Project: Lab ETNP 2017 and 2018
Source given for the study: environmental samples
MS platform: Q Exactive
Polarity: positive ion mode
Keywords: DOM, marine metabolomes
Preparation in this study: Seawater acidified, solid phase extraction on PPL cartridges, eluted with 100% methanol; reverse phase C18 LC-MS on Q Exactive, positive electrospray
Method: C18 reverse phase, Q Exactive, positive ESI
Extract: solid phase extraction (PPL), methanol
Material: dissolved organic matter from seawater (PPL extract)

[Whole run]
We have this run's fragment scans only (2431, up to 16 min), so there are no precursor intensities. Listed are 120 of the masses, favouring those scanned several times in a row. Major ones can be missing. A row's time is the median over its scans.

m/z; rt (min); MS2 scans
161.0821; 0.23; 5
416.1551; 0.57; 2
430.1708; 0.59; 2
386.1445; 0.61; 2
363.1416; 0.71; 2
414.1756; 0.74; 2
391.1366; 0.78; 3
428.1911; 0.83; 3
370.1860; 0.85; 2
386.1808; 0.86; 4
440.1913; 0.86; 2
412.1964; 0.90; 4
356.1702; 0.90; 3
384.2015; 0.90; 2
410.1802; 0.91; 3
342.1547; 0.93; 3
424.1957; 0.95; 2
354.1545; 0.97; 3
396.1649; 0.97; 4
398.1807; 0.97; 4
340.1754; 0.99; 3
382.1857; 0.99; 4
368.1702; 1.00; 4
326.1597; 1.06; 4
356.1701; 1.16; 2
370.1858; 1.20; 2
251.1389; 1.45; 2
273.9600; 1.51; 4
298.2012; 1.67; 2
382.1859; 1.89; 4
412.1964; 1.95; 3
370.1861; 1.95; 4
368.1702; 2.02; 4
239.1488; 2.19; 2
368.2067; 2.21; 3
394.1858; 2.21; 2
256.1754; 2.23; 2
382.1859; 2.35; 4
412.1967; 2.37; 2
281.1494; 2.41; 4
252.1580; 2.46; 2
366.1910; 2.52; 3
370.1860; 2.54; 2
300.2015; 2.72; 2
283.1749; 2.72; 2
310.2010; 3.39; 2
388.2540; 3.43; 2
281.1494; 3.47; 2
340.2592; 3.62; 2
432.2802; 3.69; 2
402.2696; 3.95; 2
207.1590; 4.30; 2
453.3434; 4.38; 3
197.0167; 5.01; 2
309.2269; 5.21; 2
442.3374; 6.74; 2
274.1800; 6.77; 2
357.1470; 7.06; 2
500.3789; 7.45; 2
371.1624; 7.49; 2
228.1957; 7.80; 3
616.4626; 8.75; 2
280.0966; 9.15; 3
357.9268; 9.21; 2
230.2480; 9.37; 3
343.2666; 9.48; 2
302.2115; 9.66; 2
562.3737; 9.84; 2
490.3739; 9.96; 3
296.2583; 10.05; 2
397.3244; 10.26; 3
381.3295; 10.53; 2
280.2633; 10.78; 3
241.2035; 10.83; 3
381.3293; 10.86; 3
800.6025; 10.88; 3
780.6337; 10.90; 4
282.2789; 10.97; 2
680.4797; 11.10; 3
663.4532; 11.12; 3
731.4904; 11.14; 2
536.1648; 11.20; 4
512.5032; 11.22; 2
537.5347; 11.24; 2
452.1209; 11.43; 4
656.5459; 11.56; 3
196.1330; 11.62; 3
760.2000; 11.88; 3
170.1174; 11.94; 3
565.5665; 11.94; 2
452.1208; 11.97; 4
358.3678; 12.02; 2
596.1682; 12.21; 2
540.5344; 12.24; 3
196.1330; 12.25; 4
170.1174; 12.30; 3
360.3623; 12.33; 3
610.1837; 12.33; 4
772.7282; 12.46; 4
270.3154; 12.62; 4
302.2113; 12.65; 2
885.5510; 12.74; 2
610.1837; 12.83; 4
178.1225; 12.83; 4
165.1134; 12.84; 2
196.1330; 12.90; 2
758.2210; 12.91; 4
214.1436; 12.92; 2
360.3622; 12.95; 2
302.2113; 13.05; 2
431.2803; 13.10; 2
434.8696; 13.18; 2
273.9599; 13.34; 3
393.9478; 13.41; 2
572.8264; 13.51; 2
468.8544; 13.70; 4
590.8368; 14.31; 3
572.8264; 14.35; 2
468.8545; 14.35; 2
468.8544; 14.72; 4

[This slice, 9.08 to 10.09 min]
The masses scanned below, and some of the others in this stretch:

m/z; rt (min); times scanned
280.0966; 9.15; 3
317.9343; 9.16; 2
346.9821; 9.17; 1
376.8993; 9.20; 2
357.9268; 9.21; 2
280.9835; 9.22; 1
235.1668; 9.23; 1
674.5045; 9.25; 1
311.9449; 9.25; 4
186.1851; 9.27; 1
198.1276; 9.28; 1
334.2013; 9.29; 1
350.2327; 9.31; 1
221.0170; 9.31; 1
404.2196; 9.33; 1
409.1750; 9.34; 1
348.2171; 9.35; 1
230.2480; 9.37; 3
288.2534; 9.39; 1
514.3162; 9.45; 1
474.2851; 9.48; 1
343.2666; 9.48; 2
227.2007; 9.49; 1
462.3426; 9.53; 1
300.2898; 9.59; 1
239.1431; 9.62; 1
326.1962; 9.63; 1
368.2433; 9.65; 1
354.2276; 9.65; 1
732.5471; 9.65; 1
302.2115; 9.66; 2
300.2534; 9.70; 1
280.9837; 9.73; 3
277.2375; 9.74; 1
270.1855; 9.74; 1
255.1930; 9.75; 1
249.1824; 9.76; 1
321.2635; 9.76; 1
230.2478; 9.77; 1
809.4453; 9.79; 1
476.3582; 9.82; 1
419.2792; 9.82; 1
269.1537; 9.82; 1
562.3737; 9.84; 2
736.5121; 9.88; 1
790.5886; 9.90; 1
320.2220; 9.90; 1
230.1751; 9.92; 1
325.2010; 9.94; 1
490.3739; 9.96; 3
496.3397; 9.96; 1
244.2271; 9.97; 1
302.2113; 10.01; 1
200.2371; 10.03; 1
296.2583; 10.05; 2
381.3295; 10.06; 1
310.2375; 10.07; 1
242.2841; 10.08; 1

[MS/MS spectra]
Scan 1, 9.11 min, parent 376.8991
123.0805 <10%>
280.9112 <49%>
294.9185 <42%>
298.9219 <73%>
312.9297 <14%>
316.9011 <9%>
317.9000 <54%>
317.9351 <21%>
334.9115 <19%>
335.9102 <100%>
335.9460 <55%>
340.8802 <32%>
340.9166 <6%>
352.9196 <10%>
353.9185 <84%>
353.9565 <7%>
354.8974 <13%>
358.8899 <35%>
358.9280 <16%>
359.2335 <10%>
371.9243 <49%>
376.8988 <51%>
Likely inorganic or metal-containing ion.

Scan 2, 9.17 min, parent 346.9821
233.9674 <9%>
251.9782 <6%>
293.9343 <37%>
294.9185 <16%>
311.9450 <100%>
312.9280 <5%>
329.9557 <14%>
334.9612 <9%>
Likely inorganic or metal-containing ion.

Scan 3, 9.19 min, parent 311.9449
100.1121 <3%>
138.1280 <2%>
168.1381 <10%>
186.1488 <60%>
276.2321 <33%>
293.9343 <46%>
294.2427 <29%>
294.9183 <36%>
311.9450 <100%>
Mass differences fit NH3 to 294.9183, H2O to 293.9343. Low-mass fragments fit 100.1121 C6H14N+.

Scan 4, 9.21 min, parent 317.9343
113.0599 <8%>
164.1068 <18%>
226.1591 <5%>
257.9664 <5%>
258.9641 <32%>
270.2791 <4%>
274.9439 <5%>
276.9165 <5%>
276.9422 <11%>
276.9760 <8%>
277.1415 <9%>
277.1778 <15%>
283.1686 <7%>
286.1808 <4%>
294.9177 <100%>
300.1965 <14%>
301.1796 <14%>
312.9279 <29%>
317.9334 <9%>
Low-mass fragments fit 113.0599 C6H9O2+.

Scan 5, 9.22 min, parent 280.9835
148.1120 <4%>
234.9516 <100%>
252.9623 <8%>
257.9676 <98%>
Likely inorganic or metal-containing ion.

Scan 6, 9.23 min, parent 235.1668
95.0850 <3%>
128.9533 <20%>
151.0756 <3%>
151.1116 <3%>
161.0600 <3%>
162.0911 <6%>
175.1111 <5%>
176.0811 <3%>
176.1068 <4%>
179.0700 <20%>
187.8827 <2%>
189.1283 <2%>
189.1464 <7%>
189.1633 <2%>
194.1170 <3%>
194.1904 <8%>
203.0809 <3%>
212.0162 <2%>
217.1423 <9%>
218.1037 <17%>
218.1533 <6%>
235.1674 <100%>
The ion is C13H24NaO2+. Another ion of the same compound would help confirm this.

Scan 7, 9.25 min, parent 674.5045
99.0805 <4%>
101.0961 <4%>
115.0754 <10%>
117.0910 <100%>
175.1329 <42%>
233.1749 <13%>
[M+NH4]+ of C33H68O12, probably PPG (11), CC(O)COC(C)COC(C)COC(C)COC(C)COC(C)COC(C)COC(C)COC(C)COC(C)COC(C)CO.
Peaks:
m/z 233.1749 C12H25O4+
m/z 175.1329 C9H19O3+
m/z 117.0910 C6H13O2+
m/z 115.0754 C6H11O2+
m/z 101.0961 C6H13O+
m/z 99.0805 C6H11O+
Candidates for C33H68O12 [M+NH4]+, with the chance of each:
PPG (11), CC(O)COC(C)COC(C)COC(C)COC(C)COC(C)COC(C)COC(C)COC(C)COC(C)COC(C)CO (0.71)
not listed (0.29)

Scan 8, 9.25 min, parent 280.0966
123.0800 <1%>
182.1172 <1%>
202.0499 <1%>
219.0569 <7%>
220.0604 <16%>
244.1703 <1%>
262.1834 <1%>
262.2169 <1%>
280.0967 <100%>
The ion is C18H16OP+. What was isolated is the M+1 isotope of that ion.

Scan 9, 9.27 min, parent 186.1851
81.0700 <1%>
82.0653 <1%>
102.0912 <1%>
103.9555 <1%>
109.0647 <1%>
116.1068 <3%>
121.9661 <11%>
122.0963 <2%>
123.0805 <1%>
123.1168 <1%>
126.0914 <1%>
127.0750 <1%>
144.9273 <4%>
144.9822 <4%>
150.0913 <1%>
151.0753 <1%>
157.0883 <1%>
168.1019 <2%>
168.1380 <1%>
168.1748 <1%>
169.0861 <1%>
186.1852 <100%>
The ion is C11H24NO+. A better scan would help confirm this.

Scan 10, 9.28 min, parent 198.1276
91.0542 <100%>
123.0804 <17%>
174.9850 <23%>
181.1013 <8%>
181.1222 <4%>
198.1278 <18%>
The ion is C14H16N+.
Peaks:
m/z 198.1278 C14H16N+ precursor
m/z 181.1013 C14H13+
m/z 91.0542 C7H7+

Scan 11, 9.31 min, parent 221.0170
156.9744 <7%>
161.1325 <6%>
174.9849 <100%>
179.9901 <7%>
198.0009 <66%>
Likely inorganic or metal-containing ion.

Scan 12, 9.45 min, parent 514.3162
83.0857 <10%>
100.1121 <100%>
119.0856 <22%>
Tentative composition C30H44NO6+.
Peaks:
m/z 119.0856 C9H11+
m/z 100.1121 C6H14N+
m/z 83.0857 C6H11+

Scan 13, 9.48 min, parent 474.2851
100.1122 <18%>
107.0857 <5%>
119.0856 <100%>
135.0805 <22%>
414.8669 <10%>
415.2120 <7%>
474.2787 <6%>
The ion is C27H40NO6+.
Peaks:
m/z 415.2120 C24H31O6+
m/z 135.0805 C9H11O+
m/z 119.0856 C9H11+
m/z 107.0857 C8H11+
m/z 100.1122 C6H14N+

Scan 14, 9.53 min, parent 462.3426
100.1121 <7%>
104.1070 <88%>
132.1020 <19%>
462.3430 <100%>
The ion is C24H48NO7+.
Peaks:
m/z 462.3430 C24H48NO7+ precursor
m/z 132.1020 C6H14NO2+
m/z 104.1070 C5H14NO+
m/z 100.1121 C6H14N+

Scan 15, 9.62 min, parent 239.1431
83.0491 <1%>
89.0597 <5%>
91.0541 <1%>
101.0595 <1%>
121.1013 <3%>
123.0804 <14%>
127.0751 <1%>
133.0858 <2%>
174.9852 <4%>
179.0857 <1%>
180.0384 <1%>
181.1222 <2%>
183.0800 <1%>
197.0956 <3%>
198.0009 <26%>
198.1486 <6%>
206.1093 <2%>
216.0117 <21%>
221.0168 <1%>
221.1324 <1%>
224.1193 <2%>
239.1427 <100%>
Tentative composition C17H19O+. May be an in-source fragment.

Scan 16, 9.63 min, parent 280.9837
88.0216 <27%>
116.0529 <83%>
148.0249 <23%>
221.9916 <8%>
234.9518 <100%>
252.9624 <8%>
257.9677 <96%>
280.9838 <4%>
Likely inorganic or metal-containing ion. A better scan would help confirm this.

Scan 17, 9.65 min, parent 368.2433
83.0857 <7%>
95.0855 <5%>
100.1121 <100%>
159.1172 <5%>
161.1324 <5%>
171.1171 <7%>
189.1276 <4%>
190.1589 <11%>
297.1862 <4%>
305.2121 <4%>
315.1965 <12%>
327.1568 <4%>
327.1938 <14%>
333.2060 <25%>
Tentative composition C20H34NO5+.
Peaks:
m/z 333.2060 C20H29O4+
m/z 305.2121 C19H29O3+
m/z 190.1589 C13H20N+
m/z 189.1276 C13H17O+
m/z 171.1171 C13H15+
m/z 161.1324 C12H17+
m/z 159.1172 C12H15+
m/z 95.0855 C7H11+
m/z 83.0857 C6H11+

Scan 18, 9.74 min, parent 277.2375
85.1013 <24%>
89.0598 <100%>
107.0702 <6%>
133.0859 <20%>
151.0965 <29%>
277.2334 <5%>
[M+H]+ of C15H32O4, probably 2-[2-(2-nonoxyethoxy)ethoxy]ethanol, CCCCCCCCCOCCOCCOCCO.
Peaks:
m/z 151.0965 C6H15O4+ (*OCCOCCOCCO)
m/z 107.0702 C4H11O3+ (*OCCOCCO)
m/z 85.1013 C6H13+ (*CCCCCC)
Candidates for C15H32O4 [M+H]+, with the chance of each:
2-[2-(2-nonoxyethoxy)ethoxy]ethanol, CCCCCCCCCOCCOCCOCCO (0.74)
2-[2-[2-(2-methyloctoxy)ethoxy]ethoxy]ethanol, CCCCCCC(C)COCCOCCOCCO (0.03)
not listed (0.23)

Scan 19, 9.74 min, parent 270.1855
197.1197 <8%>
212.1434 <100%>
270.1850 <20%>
Tentative composition C18H24NO+.
Peaks:
m/z 270.1850 C18H24NO+ precursor
m/z 212.1434 C15H18N+

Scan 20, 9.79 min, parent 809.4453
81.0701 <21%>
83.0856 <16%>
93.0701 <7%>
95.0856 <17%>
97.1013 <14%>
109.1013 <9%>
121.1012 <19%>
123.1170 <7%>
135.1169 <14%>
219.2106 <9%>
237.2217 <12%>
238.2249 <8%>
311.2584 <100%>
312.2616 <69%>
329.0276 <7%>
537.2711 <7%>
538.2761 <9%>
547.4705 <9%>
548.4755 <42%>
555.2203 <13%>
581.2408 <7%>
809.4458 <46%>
Low-mass fragments fit 135.1169 C10H15+, 123.1170 C9H15+, 121.1012 C9H13+, 109.1013 C8H13+, 97.1013 C7H13+, 95.0856 C7H11+, 93.0701 C7H9+, 83.0856 C6H11+, 81.0701 C6H9+.

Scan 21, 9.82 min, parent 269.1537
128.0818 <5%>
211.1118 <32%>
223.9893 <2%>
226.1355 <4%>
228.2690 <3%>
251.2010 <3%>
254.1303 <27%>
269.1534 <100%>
The ion is C18H21O2+.
Peaks:
m/z 269.1534 C18H21O2+ precursor
m/z 254.1303 C17H18O2+•
m/z 226.1355 C16H18O+•
m/z 211.1118 C15H15O+

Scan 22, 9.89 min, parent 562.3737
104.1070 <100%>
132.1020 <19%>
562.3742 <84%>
[M+H]+ of C32H51NO7; a weak lead is LDGCC 22:6, CCC=CCC=CCC=CCC=CCC=CCC=CCCC(=O)OCC(O)COC(OCC[N+](C)(C)C)C(=O)[O-] or something close to it.
Peaks:
m/z 562.3742 C32H52NO7+ precursor
m/z 132.1020 C6H14NO2+
m/z 104.1070 C5H14NO+

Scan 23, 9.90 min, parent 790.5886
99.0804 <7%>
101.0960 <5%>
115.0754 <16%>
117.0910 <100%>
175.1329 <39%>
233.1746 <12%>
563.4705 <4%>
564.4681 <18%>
[M+NH4]+ of C39H80O14, probably CC(O)COC(C)COC(C)COC(C)COC(C)COC(C)COC(C)COC(C)COC(C)COC(C)COC(C)COC(C)COC(C)CO. Likely class: Organooxygen compounds.
Peaks:
m/z 233.1746 C12H25O4+
m/z 175.1329 C9H19O3+
m/z 117.0910 C6H13O2+
m/z 115.0754 C6H11O2+
m/z 101.0960 C6H13O+
m/z 99.0804 C6H11O+
Candidates for C39H80O14 [M+NH4]+, with the chance of each:
CC(O)COC(C)COC(C)COC(C)COC(C)COC(C)COC(C)COC(C)COC(C)COC(C)COC(C)COC(C)COC(C)CO (0.75)
not listed (0.25)

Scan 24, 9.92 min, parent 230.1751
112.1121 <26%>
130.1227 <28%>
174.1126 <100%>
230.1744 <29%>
[M+H]+ of C12H23NO3, probably Icaridin, CCC(C)OC(=O)N1CCCCC1CCO.
Peaks:
m/z 230.1744 C12H24NO3+ precursor
m/z 174.1126 C8H16NO3+ (*OC(=O)N1CCCCC1CCO)
m/z 130.1227 C7H16NO+ (*N1CCCCC1CCO)
m/z 112.1121 C7H14N+
Candidates for C12H23NO3 [M+H]+, with the chance of each:
Icaridin, CCC(C)OC(=O)N1CCCCC1CCO (0.81)
not listed (0.19)

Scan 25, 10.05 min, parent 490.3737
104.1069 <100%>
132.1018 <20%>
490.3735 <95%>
[M+H]+ of C26H51NO7; probably LDGCC 16:0, CCCCCCCCCCCCCCCC(=O)OCC(O)COC(OCC[N+](C)(C)C)C(=O)[O-] or a near isomer.
Peaks:
m/z 490.3735 C26H52NO7+ precursor
m/z 132.1018 C6H14NO2+
m/z 104.1069 C5H14NO+

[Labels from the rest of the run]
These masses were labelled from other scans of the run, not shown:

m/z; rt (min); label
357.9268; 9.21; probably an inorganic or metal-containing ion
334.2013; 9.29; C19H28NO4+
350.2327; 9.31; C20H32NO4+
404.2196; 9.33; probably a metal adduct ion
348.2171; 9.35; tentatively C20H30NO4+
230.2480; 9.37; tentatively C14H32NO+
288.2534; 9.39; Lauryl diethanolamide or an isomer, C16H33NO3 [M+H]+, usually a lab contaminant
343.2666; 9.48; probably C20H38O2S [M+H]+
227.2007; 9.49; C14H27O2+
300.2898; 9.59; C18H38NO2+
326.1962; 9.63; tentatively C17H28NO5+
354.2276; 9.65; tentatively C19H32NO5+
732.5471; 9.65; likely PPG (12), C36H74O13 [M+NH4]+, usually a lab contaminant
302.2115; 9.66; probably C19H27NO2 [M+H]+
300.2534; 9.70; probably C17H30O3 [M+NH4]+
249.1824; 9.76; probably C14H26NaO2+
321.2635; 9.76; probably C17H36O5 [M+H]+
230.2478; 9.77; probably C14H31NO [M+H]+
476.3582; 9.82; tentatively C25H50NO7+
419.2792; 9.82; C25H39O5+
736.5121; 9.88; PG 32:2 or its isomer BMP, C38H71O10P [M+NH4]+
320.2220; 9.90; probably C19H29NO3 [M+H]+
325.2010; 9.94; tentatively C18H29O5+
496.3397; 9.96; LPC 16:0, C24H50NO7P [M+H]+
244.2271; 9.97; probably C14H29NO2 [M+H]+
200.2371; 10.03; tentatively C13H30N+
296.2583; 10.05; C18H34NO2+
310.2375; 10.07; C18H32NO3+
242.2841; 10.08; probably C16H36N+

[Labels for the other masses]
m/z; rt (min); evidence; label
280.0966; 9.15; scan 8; perhaps an isotope peak of C18H16OP+
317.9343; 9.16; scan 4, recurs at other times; unknown (perhaps background, or a peak's tail)
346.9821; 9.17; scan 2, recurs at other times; probably an inorganic or metal-containing ion (perhaps background, or a peak's tail)
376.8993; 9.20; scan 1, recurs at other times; probably an inorganic or metal-containing ion (perhaps background, or a peak's tail)
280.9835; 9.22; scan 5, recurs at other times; probably an inorganic or metal-containing ion (perhaps background, or a peak's tail)
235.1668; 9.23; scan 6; probably C13H24NaO2+
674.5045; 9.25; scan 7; likely PPG (11), C33H68O12 [M+NH4]+, usually a lab contaminant
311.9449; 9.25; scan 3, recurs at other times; unknown (perhaps background, or a peak's tail)
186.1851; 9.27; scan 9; probably C11H24NO+
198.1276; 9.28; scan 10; C14H16N+
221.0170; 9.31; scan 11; probably an inorganic or metal-containing ion
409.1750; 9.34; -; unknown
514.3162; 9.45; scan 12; tentatively C30H44NO6+
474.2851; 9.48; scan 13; C27H40NO6+
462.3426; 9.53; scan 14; C24H48NO7+
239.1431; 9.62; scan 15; tentatively C17H19O+
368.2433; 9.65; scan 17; tentatively C20H34NO5+
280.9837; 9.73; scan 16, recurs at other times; probably an inorganic or metal-containing ion (perhaps background, or a peak's tail)
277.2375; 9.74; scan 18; likely 2-[2-(2-nonoxyethoxy)ethoxy]ethanol, C15H32O4 [M+H]+, usually a lab contaminant
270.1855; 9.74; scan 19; tentatively C18H24NO+
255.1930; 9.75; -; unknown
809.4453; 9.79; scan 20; unknown
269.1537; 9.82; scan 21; C18H21O2+
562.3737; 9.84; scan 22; tentatively LDGCC 22:6 or an isomer, C32H51NO7 [M+H]+
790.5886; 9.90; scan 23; likely CC(O)COC(C)COC(C)COC(C)COC(C)COC(C)COC(C)COC(C)COC(C)COC(C)COC(C)COC(C)COC(C)CO, C39H80O14 [M+NH4]+, usually a lab contaminant
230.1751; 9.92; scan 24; likely Icaridin, C12H23NO3 [M+H]+
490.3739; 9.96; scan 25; likely LDGCC 16:0 or an isomer, C26H51NO7 [M+H]+
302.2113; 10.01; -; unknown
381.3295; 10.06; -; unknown